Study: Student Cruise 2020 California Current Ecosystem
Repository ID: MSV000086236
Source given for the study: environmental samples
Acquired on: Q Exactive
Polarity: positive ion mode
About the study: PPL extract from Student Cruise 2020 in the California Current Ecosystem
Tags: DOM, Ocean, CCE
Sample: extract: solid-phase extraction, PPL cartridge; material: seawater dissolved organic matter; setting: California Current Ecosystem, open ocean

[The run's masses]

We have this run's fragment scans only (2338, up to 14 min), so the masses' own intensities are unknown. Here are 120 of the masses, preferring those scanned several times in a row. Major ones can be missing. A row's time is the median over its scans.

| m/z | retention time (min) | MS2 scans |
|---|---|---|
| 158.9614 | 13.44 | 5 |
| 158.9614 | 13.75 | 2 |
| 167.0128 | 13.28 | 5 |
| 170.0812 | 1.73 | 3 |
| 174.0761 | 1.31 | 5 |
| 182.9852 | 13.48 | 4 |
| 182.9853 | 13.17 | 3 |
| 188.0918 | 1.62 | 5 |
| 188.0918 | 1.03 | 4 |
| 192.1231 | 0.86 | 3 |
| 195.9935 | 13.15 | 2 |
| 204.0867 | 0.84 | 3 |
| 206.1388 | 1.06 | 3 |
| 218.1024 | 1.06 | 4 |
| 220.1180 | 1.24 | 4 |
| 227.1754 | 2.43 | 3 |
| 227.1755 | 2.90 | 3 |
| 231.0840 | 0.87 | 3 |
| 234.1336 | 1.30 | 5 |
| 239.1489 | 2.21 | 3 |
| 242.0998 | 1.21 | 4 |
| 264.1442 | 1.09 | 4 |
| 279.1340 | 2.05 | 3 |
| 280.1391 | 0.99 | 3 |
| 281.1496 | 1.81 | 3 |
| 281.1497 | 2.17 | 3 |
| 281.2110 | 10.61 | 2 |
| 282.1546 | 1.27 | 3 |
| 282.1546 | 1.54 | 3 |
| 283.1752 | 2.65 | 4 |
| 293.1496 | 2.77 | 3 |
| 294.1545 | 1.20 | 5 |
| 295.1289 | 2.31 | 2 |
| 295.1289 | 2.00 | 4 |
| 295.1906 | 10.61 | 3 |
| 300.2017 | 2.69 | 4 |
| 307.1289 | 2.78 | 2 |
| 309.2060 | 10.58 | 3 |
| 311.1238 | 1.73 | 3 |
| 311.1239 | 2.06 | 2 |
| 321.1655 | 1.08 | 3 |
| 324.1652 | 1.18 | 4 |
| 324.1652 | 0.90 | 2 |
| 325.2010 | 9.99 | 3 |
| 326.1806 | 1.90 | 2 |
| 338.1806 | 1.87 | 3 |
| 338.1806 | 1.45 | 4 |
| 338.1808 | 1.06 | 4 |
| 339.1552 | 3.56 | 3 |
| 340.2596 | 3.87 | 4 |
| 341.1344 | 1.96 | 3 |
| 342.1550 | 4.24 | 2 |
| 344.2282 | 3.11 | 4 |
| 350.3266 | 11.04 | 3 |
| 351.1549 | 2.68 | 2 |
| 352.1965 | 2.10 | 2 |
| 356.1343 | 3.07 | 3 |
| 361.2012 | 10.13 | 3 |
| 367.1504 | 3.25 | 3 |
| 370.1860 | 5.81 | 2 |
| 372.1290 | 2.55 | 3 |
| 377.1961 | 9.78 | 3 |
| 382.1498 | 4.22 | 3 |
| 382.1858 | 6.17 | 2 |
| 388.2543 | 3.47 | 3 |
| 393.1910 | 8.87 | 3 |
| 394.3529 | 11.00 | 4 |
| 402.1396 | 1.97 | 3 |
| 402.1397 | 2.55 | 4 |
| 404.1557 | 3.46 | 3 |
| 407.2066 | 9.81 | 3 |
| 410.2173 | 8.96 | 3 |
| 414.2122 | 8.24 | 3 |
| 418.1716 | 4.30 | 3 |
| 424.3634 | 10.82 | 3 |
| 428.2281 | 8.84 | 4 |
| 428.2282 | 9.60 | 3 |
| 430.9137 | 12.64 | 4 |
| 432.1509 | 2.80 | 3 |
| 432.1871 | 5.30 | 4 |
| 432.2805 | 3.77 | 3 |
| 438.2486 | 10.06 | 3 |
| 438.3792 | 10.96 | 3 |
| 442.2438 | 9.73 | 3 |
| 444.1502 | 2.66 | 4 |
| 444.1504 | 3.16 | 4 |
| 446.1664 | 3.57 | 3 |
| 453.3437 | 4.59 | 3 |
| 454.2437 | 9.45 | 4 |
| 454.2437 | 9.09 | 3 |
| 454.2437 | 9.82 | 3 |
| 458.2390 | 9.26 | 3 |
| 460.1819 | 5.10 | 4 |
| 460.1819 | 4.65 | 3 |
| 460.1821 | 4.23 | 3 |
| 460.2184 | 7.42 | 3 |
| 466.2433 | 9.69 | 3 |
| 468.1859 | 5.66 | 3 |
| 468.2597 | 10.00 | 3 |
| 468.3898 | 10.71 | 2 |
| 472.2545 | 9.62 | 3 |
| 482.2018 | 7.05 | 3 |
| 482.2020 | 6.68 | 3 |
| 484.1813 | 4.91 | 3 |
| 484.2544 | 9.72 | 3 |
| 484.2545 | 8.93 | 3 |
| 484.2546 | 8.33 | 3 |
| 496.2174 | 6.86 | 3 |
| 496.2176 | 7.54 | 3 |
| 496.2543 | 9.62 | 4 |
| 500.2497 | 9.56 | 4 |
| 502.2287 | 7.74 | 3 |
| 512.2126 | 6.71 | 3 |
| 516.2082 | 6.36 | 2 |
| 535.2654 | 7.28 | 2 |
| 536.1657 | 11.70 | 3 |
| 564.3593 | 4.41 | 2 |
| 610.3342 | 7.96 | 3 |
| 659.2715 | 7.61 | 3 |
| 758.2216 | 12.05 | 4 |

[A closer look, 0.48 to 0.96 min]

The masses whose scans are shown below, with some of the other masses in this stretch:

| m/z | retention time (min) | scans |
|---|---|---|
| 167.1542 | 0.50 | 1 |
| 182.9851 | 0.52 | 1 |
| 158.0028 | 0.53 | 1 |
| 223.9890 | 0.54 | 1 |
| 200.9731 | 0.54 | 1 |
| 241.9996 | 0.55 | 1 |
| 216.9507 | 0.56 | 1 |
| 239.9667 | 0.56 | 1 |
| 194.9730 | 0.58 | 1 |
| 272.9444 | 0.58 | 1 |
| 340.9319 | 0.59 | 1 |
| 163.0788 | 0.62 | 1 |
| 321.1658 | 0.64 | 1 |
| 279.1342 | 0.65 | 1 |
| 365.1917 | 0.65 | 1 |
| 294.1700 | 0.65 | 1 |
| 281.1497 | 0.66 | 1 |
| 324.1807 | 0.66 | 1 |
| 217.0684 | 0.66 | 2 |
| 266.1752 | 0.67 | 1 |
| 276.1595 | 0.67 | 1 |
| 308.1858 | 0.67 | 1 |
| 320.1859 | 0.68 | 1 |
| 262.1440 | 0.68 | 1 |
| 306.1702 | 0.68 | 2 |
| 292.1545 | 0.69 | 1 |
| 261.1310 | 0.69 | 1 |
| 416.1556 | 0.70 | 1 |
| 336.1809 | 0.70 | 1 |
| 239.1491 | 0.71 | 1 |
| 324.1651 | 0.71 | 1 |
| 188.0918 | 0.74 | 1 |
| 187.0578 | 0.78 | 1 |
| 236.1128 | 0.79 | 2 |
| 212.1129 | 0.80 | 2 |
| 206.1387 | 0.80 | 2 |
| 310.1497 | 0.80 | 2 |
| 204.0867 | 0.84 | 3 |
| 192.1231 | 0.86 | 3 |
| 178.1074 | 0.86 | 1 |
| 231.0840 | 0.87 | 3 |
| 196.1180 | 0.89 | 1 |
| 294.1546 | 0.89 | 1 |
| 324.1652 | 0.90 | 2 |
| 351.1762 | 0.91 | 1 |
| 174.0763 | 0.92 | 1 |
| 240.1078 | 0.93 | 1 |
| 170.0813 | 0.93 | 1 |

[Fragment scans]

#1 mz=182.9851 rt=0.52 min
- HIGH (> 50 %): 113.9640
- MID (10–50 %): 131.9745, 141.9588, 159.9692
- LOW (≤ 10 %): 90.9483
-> Likely inorganic or metal-containing ion.

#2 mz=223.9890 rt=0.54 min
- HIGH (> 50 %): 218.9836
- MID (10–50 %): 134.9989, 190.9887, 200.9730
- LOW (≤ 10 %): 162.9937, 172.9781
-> Likely metal adduct ion.

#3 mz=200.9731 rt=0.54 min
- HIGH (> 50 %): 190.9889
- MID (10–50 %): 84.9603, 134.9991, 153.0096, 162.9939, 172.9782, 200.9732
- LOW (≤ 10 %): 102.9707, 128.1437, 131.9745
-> Reads as calcium adduct ion (CaC8H3NO3+).

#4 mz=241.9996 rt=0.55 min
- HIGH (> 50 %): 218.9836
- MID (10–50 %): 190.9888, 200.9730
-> Likely inorganic or metal-containing ion.

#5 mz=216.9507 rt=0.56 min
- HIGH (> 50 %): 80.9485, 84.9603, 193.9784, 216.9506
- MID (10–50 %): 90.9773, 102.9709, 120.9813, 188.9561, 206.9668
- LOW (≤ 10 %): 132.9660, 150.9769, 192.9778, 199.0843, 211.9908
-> Likely inorganic or metal-containing ion.

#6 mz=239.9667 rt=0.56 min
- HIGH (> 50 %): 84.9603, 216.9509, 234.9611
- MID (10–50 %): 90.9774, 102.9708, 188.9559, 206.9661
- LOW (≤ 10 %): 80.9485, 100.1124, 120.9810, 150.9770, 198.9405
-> Likely inorganic or metal-containing ion.

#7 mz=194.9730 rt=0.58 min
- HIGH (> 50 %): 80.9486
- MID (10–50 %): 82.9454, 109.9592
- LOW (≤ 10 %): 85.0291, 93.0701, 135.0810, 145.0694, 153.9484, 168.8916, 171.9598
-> Likely inorganic or metal-containing ion.

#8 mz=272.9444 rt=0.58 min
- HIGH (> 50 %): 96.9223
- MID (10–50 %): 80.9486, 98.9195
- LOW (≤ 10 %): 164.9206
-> Likely inorganic or metal-containing ion.

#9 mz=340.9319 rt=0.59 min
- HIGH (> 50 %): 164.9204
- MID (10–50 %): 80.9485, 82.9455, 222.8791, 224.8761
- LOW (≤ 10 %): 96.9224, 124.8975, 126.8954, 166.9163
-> Likely inorganic or metal-containing ion.

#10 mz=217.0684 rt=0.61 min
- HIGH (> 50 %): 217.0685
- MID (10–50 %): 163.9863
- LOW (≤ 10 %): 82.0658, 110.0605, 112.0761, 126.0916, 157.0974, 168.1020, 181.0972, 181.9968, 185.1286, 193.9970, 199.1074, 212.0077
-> Likely inorganic or metal-containing ion. A better scan would help confirm this.

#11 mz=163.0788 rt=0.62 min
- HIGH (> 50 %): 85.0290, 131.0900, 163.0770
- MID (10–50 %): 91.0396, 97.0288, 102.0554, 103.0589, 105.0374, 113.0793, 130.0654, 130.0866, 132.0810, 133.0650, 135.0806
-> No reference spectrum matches. No formula scored well. Precursor loses C2H4O2 to 103.0589.

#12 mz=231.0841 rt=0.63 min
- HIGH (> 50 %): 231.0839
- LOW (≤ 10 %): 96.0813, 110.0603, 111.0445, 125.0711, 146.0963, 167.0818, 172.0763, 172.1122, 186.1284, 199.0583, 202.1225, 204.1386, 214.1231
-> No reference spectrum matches. No formula scored well. Precursor loses CH4O to 199.0583. By mass alone: 167.0818 C8H11N2O2+, 125.0711 C6H9N2O+, 110.0603 C6H8NO+, 96.0813 C6H10N+.

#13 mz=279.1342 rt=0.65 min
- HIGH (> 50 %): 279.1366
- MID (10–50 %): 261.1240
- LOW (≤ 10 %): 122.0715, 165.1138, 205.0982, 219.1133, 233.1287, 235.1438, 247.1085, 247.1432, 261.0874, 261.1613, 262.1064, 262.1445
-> Ion formula probably C14H19N2O4+.
Peak assignments:
- 205.0982 C11H13N2O2+ (C3H6O2 lost)
- 219.1133 C12H15N2O2+ (C2H4O2 lost)
- 233.1287 C13H17N2O2+ (CH2O2 lost)
- 247.1085 C13H15N2O3+ (CH4O lost)
- 261.1240 C14H17N2O3+ (H2O lost)
- 279.1366 C14H19N2O4+ precursor

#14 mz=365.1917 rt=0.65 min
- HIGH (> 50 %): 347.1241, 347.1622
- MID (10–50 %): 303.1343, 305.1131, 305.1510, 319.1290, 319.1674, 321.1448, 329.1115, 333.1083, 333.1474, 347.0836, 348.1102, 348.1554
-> Ion formula probably C15H29N2O8+. Another ion of the same compound would help confirm this.

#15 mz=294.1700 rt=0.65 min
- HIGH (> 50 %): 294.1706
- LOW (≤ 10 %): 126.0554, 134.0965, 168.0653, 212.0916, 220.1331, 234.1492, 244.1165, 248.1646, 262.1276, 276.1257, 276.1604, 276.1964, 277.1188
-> Ion formula probably C16H24NO4+.
Peak assignments:
- 126.0554 C6H8NO2+ (C10H16O2 lost)
- 134.0965 C9H12N+ (C7H12O4 lost)
- 168.0653 C8H10NO3+ (C8H14O lost)
- 212.0916 C10H14NO4+ (C6H10 lost)
- 220.1331 C13H18NO2+ (C3H6O2 lost)
- 234.1492 C14H20NO2+ (C2H4O2 lost)
- 248.1646 C15H22NO2+ (CH2O2 lost)
- 276.1604 C16H22NO3+ (H2O lost)
- 294.1706 C16H24NO4+ precursor

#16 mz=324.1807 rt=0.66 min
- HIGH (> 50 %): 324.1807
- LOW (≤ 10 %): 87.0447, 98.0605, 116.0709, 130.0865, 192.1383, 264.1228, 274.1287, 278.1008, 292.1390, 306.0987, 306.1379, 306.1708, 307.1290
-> Composition C17H26NO5+; not identified further. Another ion of the same compound would help confirm this.

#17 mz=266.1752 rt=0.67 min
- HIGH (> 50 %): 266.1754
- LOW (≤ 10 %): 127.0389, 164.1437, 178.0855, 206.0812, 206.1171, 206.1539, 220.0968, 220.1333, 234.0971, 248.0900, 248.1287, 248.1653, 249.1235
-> Ion formula probably C15H24NO3+.

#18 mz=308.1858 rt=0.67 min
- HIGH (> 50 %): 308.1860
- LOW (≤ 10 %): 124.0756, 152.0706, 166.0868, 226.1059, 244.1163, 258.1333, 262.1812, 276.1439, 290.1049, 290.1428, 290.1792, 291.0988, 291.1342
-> Ion formula probably C17H26NO4+. A better scan would help confirm this.

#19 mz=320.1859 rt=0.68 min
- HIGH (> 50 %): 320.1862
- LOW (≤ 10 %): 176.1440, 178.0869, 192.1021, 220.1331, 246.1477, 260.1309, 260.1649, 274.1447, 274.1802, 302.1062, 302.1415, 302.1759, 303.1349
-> Likely formula C18H25NO4 ([M+H]+, ion C18H26NO4+).
Possible structures for C18H25NO4 [M+H]+ (probability):
- CC1=CC2(CCCCN3C(C4CC(C)C(=O)O4)CCC32)OC1=O: 0.20
- other: 0.80
Peak assignments:
- 176.1440 C12H18N+ (C6H8O4 lost)
- 178.0869 C10H12NO2+ (C8H14O2 lost)
- 192.1021 C11H14NO2+ (C7H12O2 lost)
- 220.1331 C13H18NO2+ (C5H8O2 lost)
- 260.1649 C16H22NO2+ (C2H4O2 lost)
- 274.1447 C16H20NO3+ (C2H6O lost)
- 302.1759 C18H24NO3+ (H2O lost)
- 320.1862 C18H26NO4+ precursor

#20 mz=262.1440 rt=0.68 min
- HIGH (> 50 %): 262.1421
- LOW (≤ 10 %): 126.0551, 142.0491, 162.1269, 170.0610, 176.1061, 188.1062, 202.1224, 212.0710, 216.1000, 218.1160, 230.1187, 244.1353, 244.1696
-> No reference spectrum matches. No formula scored well. Precursor loses H2O to 244.1353, CH4O to 230.1187, C2H4O2 to 202.1224. By mass alone: 126.0551 C6H8NO2+.

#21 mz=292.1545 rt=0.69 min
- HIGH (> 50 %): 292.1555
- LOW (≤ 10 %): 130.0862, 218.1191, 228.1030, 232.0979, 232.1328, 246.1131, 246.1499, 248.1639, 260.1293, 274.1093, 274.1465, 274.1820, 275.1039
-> Likely formula C16H21NO4 ([M+H]+, ion C16H22NO4+).
Possible structures for C16H21NO4 [M+H]+ (probability):
- 4-cyano-4-(3,4-dimethoxyphenyl)-5-methylhexanoic acid, COc1ccc(C(C#N)(CCC(=O)O)C(C)C)cc1OC: 0.29
- other: 0.71
Peak assignments:
- 130.0862 C6H12NO2+ (C10H10O2 lost)
- 218.1191 C13H16NO2+ (C3H6O2 lost)
- 228.1030 C14H14NO2+
- 232.0979 C13H14NO3+ (C3H8O lost)
- 246.1131 C14H16NO3+ (C2H6O lost)
- 246.1499 C15H20NO2+ (CH2O2 lost)
- 260.1293 C15H18NO3+ (CH4O lost)
- 292.1555 C16H22NO4+ precursor

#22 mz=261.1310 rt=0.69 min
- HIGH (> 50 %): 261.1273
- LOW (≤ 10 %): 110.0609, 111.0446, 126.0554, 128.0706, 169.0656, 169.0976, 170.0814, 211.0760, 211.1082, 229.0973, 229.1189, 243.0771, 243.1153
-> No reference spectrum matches. No formula scored well. By mass alone: 169.0976 C8H13N2O2+, 128.0706 C6H10NO2+, 126.0554 C6H8NO2+.

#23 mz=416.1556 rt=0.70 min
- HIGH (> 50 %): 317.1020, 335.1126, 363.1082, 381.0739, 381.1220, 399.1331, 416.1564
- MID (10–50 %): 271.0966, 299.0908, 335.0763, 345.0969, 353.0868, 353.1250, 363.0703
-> Likely formula C18H22O10 ([M+NH4]+, ion C18H26NO10+).

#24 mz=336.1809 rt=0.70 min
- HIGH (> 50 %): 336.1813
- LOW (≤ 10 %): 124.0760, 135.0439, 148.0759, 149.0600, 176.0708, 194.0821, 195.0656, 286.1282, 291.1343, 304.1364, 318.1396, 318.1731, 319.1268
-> Ion formula probably C18H26NO5+. A better scan would help confirm this.
Peak assignments:
- 124.0760 C7H10NO+
- 135.0439 C8H7O2+
- 148.0759 C9H10NO+ (C9H16O4 lost)
- 149.0600 C9H9O2+ (C9H17NO3 lost)
- 176.0708 C10H10NO2+ (C8H16O3 lost)
- 194.0821 C10H12NO3+ (C8H14O2 lost)
- 195.0656 C10H11O4+ (C8H15NO lost)
- 336.1813 C18H26NO5+ precursor

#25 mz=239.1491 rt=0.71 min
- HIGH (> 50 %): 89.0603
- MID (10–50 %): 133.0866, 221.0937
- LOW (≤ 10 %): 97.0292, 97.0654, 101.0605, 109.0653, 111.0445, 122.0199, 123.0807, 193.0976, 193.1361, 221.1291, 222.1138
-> [M+H]+ of C10H22O6; best candidate, uncertain: pentaethylene glycol, OCCOCCOCCOCCOCCO.
Possible structures for C10H22O6 [M+H]+ (probability):
- pentaethylene glycol, OCCOCCOCCOCCOCCO: 0.70
- other: 0.30
Peak assignments:
- 89.0603 C4H9O2+ (C6H14O4 lost)
- 97.0292 C5H5O2+
- 97.0654 C6H9O+
- 101.0605 C5H9O2+
- 109.0653 C7H9O+
- 111.0445 C6H7O2+
- 123.0807 C8H11O+
- 133.0866 C6H13O3+ (C4H10O3 lost)

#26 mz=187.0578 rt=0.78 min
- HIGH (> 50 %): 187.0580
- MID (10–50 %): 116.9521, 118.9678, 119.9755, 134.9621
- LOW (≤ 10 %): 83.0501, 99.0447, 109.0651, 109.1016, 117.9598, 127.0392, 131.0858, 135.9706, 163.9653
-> Ion formula probably C6H12NaO5+.

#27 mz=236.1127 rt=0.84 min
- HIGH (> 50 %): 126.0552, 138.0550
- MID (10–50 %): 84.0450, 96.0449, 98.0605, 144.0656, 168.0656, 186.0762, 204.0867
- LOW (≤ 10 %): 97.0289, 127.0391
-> Likely Methyl 2-acetamido-2-deoxy-glucopyranoside, COC1OC(CO)C(O)C(O)C1NC(C)=O or a close isomer (C9H17NO6, [M+H]+). Class: Organooxygen compounds.
Peak assignments:
- 84.0450 C4H6NO+ (C5H12O5 lost)
- 96.0449 C5H6NO+
- 97.0289 C5H5O2+
- 98.0605 C5H8NO+ (C4H10O5 lost)
- 126.0552 C6H8NO2+
- 127.0391 C6H7O3+
- 138.0550 C7H8NO2+
- 144.0656 C6H10NO3+ (C3H8O3 lost)
- 168.0656 C8H10NO3+
- 186.0762 C8H12NO4+
- 204.0867 C8H14NO5+ (CH4O lost)

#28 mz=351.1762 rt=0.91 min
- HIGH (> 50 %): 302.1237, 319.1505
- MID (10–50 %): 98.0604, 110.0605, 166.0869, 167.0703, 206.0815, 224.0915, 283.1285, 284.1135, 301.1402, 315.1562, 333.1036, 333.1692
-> Likely formula C14H26N2O8 ([M+H]+, ion C14H27N2O8+). Class: Organooxygen compounds.
Peak assignments:
- 98.0604 C5H8NO+
- 110.0605 C6H8NO+
- 166.0869 C9H12NO2+
- 167.0703 C9H11O3+
- 206.0815 C11H12NO3+
- 284.1135 C13H18NO6+
- 301.1402 C13H21N2O6+
- 302.1237 C13H20NO7+
- 315.1562 C14H23N2O6+ (2 H2O lost)
- 319.1505 C13H23N2O7+ (CH4O lost)

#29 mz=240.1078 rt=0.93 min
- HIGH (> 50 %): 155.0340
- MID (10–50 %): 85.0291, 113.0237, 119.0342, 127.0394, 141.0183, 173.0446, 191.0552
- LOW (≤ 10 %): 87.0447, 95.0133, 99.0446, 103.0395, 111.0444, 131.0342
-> Likely formula C8H14O7 ([M+NH4]+, ion C8H18NO7+).
Peak assignments:
- 85.0291 C4H5O2+
- 87.0447 C4H7O2+ (C4H11NO5 lost)
- 95.0133 C5H3O2+
- 99.0446 C5H7O2+
- 103.0395 C4H7O3+ (C4H11NO4 lost)
- 111.0444 C6H7O2+
- 113.0237 C5H5O3+
- 119.0342 C4H7O4+ (C4H11NO3 lost)
- 127.0394 C6H7O3+
- 131.0342 C5H7O4+
- 141.0183 C6H5O4+
- 155.0340 C7H7O4+
- 173.0446 C7H9O5+
- 191.0552 C7H11O6+

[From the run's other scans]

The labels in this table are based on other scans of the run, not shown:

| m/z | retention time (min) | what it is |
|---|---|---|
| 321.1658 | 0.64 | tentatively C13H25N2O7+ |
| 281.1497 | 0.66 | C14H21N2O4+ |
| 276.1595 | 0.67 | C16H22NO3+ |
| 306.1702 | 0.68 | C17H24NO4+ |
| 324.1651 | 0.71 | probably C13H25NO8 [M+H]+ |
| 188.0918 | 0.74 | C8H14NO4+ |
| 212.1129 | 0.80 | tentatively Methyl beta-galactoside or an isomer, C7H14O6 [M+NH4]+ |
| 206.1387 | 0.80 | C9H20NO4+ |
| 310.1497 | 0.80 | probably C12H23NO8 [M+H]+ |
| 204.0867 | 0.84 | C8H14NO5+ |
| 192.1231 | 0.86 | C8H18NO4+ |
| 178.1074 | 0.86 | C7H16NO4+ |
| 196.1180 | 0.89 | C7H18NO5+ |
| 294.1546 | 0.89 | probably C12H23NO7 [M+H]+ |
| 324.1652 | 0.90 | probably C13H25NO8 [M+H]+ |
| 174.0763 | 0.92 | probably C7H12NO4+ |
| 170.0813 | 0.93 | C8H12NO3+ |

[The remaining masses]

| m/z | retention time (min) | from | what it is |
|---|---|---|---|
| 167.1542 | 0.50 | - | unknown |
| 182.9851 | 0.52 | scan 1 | probably an inorganic or metal-containing ion |
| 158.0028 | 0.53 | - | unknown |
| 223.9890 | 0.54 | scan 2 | probably a metal adduct ion |
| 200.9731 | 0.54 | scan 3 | probably a calcium adduct ion |
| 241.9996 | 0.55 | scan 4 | probably an inorganic or metal-containing ion |
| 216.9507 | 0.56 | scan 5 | probably an inorganic or metal-containing ion |
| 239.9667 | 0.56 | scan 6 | probably an inorganic or metal-containing ion |
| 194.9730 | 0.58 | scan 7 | probably an inorganic or metal-containing ion |
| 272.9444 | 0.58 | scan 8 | probably an inorganic or metal-containing ion |
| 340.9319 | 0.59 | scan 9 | probably an inorganic or metal-containing ion |
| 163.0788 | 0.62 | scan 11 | unknown |
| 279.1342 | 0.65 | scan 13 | tentatively C14H19N2O4+ |
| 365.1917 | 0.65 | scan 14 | tentatively C15H29N2O8+ |
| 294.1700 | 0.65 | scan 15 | tentatively C16H24NO4+ |
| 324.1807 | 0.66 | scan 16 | probably C17H26NO5+ |
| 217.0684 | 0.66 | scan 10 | probably an inorganic or metal-containing ion |
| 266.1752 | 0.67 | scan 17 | tentatively C15H24NO3+ |
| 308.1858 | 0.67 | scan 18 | tentatively C17H26NO4+ |
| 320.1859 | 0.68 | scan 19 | probably C18H25NO4 [M+H]+ |
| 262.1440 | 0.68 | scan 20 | unknown |
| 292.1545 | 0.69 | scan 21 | probably C16H21NO4 [M+H]+ |
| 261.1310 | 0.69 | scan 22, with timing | probably [M+Na]+ of the molecule that gives 239.1491 (tentatively pentaethylene glycol), usually a lab contaminant |
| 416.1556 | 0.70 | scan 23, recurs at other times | probably C18H22O10 [M+NH4]+ (perhaps background, or a peak's tail) |
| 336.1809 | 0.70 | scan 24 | tentatively C18H26NO5+ |
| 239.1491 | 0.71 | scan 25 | tentatively pentaethylene glycol, C10H22O6 [M+H]+, usually a lab contaminant |
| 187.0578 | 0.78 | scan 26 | tentatively C6H12NaO5+ |
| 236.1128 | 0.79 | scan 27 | likely Methyl 2-acetamido-2-deoxy-glucopyranoside or an isomer, C9H17NO6 [M+H]+ |
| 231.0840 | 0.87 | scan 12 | unknown |
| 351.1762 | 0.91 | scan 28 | probably C14H26N2O8 [M+H]+ |
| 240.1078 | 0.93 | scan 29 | probably C8H14O7 [M+NH4]+ |

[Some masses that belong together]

- At 0.71 min, 2 masses probably come from one molecule, tentatively pentaethylene glycol (C10H22O6), usually a lab contaminant: 239.1491 [M+H]+ and 261.1310 [M+Na]+.